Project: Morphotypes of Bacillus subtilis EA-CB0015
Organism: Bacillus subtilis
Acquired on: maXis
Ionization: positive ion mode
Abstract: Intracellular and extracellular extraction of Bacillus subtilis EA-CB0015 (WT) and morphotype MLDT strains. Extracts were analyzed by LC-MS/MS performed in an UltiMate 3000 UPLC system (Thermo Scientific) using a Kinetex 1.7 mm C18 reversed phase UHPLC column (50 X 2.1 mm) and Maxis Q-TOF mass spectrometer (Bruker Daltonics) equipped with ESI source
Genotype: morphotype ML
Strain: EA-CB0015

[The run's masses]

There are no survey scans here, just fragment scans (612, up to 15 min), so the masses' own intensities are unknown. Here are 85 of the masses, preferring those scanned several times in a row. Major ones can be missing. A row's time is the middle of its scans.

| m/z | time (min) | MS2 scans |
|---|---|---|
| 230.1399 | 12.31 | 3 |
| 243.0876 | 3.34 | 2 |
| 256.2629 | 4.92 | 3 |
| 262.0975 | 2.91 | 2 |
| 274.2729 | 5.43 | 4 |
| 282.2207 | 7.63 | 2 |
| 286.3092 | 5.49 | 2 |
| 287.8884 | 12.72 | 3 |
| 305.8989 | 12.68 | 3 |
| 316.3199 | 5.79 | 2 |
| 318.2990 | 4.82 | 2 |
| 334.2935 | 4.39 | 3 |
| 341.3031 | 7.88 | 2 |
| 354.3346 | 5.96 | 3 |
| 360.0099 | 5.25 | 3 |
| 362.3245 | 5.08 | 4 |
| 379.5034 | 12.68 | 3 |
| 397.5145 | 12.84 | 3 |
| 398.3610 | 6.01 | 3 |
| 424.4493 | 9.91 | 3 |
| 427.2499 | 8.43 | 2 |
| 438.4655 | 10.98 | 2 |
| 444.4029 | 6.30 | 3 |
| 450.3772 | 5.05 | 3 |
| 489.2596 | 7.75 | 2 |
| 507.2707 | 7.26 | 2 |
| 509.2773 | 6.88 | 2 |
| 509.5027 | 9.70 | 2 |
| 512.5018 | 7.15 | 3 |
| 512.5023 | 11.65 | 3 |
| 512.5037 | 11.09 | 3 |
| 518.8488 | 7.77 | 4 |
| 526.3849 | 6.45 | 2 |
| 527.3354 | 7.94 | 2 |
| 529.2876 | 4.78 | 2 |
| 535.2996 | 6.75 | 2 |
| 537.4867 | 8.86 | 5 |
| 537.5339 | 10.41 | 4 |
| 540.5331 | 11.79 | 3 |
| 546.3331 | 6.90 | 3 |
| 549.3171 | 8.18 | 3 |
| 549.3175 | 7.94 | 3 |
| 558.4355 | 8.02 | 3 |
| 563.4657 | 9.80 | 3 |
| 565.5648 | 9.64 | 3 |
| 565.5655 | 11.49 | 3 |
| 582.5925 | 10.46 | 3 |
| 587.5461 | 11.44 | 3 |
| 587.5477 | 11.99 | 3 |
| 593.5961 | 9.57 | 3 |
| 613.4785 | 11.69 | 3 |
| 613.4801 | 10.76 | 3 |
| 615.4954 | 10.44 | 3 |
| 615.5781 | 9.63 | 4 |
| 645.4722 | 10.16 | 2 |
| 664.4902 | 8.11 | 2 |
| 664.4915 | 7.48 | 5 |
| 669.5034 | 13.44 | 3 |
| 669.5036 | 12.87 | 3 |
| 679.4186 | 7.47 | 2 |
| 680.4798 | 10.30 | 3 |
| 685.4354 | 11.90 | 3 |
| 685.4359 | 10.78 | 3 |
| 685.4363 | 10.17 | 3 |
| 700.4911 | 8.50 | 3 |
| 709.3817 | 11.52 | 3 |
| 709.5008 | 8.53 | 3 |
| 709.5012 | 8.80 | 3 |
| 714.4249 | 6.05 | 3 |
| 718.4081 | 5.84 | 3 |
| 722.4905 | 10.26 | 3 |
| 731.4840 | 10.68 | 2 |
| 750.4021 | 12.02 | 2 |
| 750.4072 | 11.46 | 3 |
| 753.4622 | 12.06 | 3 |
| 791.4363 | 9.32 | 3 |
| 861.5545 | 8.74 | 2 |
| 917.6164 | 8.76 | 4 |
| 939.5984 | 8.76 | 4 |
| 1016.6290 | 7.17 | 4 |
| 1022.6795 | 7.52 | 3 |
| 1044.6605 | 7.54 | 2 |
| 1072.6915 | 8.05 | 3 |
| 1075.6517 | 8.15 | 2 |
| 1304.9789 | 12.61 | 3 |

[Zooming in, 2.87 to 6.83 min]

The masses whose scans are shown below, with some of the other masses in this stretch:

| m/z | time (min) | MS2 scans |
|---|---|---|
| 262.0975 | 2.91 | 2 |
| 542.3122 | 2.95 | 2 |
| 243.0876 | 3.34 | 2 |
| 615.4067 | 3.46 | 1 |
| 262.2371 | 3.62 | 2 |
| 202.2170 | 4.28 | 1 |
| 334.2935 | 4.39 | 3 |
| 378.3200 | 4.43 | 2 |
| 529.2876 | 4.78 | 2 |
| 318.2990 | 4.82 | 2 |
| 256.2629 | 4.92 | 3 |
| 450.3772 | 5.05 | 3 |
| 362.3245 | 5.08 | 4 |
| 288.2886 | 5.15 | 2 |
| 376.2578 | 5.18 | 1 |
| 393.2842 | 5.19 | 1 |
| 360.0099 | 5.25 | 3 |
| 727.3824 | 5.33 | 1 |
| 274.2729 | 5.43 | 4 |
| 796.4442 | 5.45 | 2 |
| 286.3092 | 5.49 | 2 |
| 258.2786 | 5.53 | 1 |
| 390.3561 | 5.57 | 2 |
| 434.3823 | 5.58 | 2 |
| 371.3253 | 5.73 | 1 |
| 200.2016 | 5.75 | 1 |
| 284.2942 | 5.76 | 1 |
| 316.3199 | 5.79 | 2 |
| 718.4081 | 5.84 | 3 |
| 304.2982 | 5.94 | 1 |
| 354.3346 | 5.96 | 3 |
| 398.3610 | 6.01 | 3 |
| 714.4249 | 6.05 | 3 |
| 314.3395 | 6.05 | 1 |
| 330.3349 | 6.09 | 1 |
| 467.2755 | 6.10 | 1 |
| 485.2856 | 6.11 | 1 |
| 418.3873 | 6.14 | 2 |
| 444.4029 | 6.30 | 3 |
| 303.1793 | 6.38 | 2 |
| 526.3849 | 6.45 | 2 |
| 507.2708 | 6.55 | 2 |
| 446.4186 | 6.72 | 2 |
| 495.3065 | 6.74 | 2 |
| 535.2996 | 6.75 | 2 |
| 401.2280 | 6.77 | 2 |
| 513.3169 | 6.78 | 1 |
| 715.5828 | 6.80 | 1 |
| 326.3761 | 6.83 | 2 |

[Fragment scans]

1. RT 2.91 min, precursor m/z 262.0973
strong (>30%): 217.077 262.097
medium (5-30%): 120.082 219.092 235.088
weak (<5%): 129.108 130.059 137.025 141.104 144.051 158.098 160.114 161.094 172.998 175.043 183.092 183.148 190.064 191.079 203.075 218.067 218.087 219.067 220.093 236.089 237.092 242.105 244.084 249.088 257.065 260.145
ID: Likely formula C16H11N3O ([M+H]+, ion C16H12N3O+). Confidence 0.93.
Peak assignments: 217.077: C15H9N2+ (loss of CH3NO); 219.092: C15H11N2+ (loss of HNCO); 235.088: C15H11N2O+ (loss of HCN); 262.097: C16H12N3O+ (precursor)
Possible structures for C16H11N3O [M+H]+ (probability): 10H-indolo[3,2-b]quinoline-11-carboxamide, NC(=O)c1c2ccccc2nc2c1[nH]c1ccccc12 0.53; other 0.47

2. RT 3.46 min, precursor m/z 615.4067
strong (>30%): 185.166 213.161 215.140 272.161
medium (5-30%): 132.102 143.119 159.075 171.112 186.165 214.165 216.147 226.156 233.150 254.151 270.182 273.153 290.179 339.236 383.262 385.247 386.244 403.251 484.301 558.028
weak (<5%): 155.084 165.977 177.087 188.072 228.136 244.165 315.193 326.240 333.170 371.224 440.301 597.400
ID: Likely formula C29H54N6O8 ([M+H]+, ion C29H55N6O8+). Confidence 0.96. Likely class: Carboxylic acids and derivatives.
Peak assignments: 132.102: C6H14NO2+; 143.119: C7H15N2O+; 177.087: C6H13N2O4+; 185.166: C10H21N2O+; 188.072: C11H10NO2+; 213.161: C11H21N2O2+; 215.140: C10H19N2O3+; 226.156: C11H20N3O2+; 254.151: C12H20N3O3+; 270.182: C13H24N3O3+; 272.161: C12H22N3O4+; 273.153: C6H21N6O6+; 326.240: C12H32N5O5+; 371.224: C12H31N6O7+; 385.247: C18H33N4O5+; 386.244: C17H32N5O5+; 403.251: C13H35N6O8+; 484.301: C24H42N3O7+ (loss of C5H13N3O)

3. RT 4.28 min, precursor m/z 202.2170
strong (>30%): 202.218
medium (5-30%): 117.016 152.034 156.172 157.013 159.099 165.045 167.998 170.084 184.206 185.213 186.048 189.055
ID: Ion formula probably C12H28NO+.

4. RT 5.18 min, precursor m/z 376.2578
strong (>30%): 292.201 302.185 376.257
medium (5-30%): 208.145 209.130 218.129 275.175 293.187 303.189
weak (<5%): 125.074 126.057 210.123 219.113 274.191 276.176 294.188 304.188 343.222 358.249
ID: Likely CC(C)(C)C(=O)Nc1cc(NC(=O)C(C)(C)C)cc(NC(=O)C(C)(C)C)c1 (C21H33N3O3, [M+H]+). Confidence 0.70. Likely class: Benzene and substituted derivatives.
Peak assignments: 208.145: C11H18N3O+ (loss of C10H16O2); 209.130: C11H17N2O2+ (loss of C10H17NO); 210.123: C10H16N3O2+ (loss of C11H18O); 218.129: C12H16N3O+ (loss of C9H18O2); 219.113: C12H15N2O2+ (loss of C9H19NO); 274.191: C16H24N3O+ (loss of C5H10O2); 275.175: C16H23N2O2+ from *c1cc(NC(=O)C(C)(C)C)cc(NC(=O)C(C)(C)C)c1; 292.201: C16H26N3O2+ from *Nc1cc(NC(=O)C(C)(C)C)cc(NC(=O)C(C)(C)C)c1; 293.187: C16H25N2O3+ (loss of C5H9N); 302.185: C17H24N3O2+ (loss of C4H10O); 358.249: C21H32N3O2+ (loss of H2O); 376.257: C21H34N3O3+ (precursor)
Possible structures for C21H33N3O3 [M+H]+ (probability): CC(C)(C)C(=O)Nc1cc(NC(=O)C(C)(C)C)cc(NC(=O)C(C)(C)C)c1 0.70; other 0.30

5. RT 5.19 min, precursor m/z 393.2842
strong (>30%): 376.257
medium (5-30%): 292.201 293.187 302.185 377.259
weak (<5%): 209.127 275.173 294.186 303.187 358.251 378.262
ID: Appears at about the same time as scan 4, and together they fit one molecule, C21H33N3O3, as [M+H]+ there and [M+NH4]+ here. The ion is then C21H37N4O3+.
Peak assignments: 292.201: C16H26N3O2+ (loss of C5H11NO); 293.187: C16H25N2O3+ (loss of C5H12N2); 376.257: C21H34N3O3+ (loss of NH3)

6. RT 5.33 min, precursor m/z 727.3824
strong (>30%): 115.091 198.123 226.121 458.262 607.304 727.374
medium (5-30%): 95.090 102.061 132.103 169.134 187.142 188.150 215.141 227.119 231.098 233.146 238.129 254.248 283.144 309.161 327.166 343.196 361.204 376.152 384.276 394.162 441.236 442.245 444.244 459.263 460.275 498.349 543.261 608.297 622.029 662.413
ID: Formula C38H47FN10O4 ([M+H]+), rings plus double bonds: 20. No structure assigned.
Peak assignments: 115.091: C7H12F+; 132.103: C6H14NO2+; 238.129: C10H16N5O2+; 254.248: C16H32NO+

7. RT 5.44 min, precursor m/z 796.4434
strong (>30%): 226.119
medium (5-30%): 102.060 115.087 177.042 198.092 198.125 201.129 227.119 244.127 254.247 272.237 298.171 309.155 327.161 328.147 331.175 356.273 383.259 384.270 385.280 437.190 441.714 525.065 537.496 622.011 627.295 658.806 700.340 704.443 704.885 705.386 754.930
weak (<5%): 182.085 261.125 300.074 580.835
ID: Neutral losses: C3H9NO2 to 705.386. Fragments with one fitting formula: 115.087 C5H11N2O+.

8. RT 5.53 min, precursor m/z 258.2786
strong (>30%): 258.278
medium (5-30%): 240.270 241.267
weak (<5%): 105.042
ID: The ion is C16H36NO+. Confidence 0.97.
Peak assignments: 240.270: C16H34N+ (loss of H2O); 258.278: C16H36NO+ (precursor)
Possible structures for C16H35NO [M+H]+ (probability): 16-aminohexadecan-1-ol, NCCCCCCCCCCCCCCCCO 0.26; 1-aminohexadecan-2-ol, CCCCCCCCCCCCCCC(O)CN 0.06; other 0.68

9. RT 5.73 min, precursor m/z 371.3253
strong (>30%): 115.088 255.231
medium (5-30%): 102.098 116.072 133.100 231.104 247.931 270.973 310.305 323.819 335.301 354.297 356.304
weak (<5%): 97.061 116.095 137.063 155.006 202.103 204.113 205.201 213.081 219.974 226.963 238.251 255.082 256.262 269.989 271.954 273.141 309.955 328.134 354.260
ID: The ion is C21H43N2O3+. Confidence 0.93.
Peak assignments: 115.088: C5H11N2O+; 116.072: C5H10NO2+; 255.231: C16H31O2+ (loss of C5H12N2O); 256.262: C16H34NO+ (loss of C5H9NO2)

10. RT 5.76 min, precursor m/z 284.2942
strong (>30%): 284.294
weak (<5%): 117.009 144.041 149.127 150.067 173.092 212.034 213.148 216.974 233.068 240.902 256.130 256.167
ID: Ion formula probably C18H38NO+.

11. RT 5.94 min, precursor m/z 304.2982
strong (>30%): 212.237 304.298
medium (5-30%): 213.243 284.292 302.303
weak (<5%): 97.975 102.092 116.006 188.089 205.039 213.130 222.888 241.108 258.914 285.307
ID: The ion is C21H38N+. Confidence 0.92. Likely class: Benzene and substituted derivatives.
Peak assignments: 212.237: C14H30N+ (loss of C7H8); 304.298: C21H38N+ (precursor)

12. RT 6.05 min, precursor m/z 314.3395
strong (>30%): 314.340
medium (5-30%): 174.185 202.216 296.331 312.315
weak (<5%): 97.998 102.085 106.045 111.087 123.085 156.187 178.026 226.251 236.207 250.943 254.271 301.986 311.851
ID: Ion formula probably C20H44NO+. This scan alone may not settle the call.

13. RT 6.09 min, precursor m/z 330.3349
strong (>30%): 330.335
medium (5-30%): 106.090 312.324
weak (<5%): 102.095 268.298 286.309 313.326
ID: The ion is C20H44NO2+. Confidence 1.00. Likely class: Fatty Acyls.
Peak assignments: 286.309: C18H40NO+ (loss of C2H4O); 312.324: C20H42NO+ (loss of H2O); 330.335: C20H44NO2+ (precursor)

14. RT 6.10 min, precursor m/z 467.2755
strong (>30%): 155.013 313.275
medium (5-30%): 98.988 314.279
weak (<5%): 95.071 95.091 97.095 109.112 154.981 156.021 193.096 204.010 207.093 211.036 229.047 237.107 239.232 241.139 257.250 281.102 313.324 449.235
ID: The ion is C22H44O8P+. Confidence 0.95. Likely class: Glycerophospholipids.
Peak assignments: 313.275: C19H37O3+ (loss of C3H7O5P)

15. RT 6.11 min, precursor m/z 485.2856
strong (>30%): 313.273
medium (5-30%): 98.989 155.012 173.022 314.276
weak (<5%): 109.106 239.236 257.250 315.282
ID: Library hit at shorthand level: LPG 16:0 | C22H45O9P | [M+H]+. Branching and the place of the chain on the backbone are not determined.
Peak assignments: 155.012: C3H8O5P+; 173.022: C3H10O6P+; 239.236: C16H31O+; 313.273: C19H37O3+ (loss of C3H9O6P)

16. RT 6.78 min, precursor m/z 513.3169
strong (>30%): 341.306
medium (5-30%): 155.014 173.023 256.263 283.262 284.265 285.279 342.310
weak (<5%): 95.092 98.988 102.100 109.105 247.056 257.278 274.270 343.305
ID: Likely the lipid LPG 18:0 (C24H49O9P, [M+H]+). Confidence 0.75.
Peak assignments: 283.262: C18H35O2+; 285.279: C18H37O2+; 341.306: C21H41O3+ (loss of C3H9O6P)

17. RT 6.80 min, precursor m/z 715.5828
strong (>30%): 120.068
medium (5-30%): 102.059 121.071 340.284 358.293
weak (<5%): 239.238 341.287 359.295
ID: The ion is C40H79N2O8+. Confidence 0.99. Likely class: Carboxylic acids and derivatives.
Peak assignments: 239.238: C16H31O+; 340.284: C20H38NO3+
Possible structures for C20H39NO4 [2M+H]+ (probability): Thr-C16:0, CCCCCCCCCCCCCCCC(=O)NC(C(=O)O)C(C)O 0.25; other 0.75

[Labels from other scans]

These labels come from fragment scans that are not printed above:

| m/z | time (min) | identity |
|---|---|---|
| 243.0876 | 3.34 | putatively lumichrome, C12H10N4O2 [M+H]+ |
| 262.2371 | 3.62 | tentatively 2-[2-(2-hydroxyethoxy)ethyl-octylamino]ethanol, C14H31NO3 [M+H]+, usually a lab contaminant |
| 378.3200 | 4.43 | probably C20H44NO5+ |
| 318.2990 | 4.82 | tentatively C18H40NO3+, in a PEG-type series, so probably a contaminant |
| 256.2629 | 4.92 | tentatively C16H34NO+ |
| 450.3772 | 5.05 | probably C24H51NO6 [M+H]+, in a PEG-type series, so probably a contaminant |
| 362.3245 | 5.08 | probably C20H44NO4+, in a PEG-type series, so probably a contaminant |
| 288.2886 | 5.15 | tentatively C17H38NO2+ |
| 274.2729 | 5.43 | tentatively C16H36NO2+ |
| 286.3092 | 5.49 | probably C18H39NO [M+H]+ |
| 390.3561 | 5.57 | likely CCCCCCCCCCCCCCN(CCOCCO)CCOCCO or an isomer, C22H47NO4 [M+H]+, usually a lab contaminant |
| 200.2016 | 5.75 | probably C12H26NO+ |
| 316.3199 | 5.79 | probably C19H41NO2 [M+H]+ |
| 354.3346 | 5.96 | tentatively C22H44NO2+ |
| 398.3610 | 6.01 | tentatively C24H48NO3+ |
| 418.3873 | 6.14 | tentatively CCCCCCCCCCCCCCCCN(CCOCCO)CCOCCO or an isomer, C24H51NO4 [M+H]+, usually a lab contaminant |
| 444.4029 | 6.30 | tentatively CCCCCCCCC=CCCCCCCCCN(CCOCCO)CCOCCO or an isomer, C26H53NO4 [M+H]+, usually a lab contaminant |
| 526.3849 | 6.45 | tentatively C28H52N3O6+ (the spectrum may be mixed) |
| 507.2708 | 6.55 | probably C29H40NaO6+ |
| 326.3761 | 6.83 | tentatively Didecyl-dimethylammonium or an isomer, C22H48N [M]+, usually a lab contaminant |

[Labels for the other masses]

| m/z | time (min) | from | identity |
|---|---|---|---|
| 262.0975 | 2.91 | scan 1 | probably C16H11N3O [M+H]+ |
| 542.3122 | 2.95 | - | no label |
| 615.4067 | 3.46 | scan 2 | probably C29H54N6O8 [M+H]+ |
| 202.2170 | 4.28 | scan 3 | tentatively C12H28NO+ |
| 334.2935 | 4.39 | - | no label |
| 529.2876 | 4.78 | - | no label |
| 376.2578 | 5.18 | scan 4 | likely CC(C)(C)C(=O)Nc1cc(NC(=O)C(C)(C)C)cc(NC(=O)C(C)(C)C)c1, C21H33N3O3 [M+H]+, usually a lab contaminant |
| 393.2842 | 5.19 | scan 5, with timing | probably [M+NH4]+ of the molecule that gives 376.2578 (C21H33N3O3), usually a lab contaminant |
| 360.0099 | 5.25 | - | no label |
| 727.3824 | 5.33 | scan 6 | probably C38H47FN10O4 [M+H]+ |
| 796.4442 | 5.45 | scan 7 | no label |
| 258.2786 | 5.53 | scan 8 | C16H36NO+ |
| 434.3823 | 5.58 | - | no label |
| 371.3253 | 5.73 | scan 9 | C21H43N2O3+ |
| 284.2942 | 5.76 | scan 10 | tentatively C18H38NO+ |
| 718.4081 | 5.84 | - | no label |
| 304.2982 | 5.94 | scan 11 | C21H38N+ |
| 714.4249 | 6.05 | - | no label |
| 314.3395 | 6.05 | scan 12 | tentatively C20H44NO+ |
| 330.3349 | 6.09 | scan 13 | C20H44NO2+, in a PEG-type series, so probably a contaminant |
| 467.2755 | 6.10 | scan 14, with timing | probably [M+H-H2O]+ of the molecule that gives 485.2856 (putatively LPG 16:0) |
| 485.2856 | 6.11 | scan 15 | putatively LPG 16:0, C22H45O9P [M+H]+ |
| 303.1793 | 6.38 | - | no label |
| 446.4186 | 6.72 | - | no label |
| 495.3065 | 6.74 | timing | probably [M+H-H2O]+ of the molecule that gives 513.3169 (likely LPG 18:0) |
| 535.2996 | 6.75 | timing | probably [M+Na]+ of the molecule that gives 513.3169 (likely LPG 18:0) |
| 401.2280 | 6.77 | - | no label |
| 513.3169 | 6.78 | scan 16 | likely LPG 18:0, C24H49O9P [M+H]+ |
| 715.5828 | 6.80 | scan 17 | C40H79N2O8+ |

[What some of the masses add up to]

- At 5.18 min, 2 masses probably come from one molecule, likely CC(C)(C)C(=O)Nc1cc(NC(=O)C(C)(C)C)cc(NC(=O)C(C)(C)C)c1 (C21H33N3O3), usually a lab contaminant: 376.2578 [M+H]+ and 393.2842 [M+NH4]+.
- At 6.11 min, 2 masses probably come from one molecule, putatively LPG 16:0 (C22H45O9P): 485.2856 [M+H]+ and 467.2755 [M+H-H2O]+.
- At 6.78 min, 3 masses probably come from one molecule, likely LPG 18:0 (C24H49O9P): 513.3169 [M+H]+, 535.2996 [M+Na]+ and 495.3065 [M+H-H2O]+.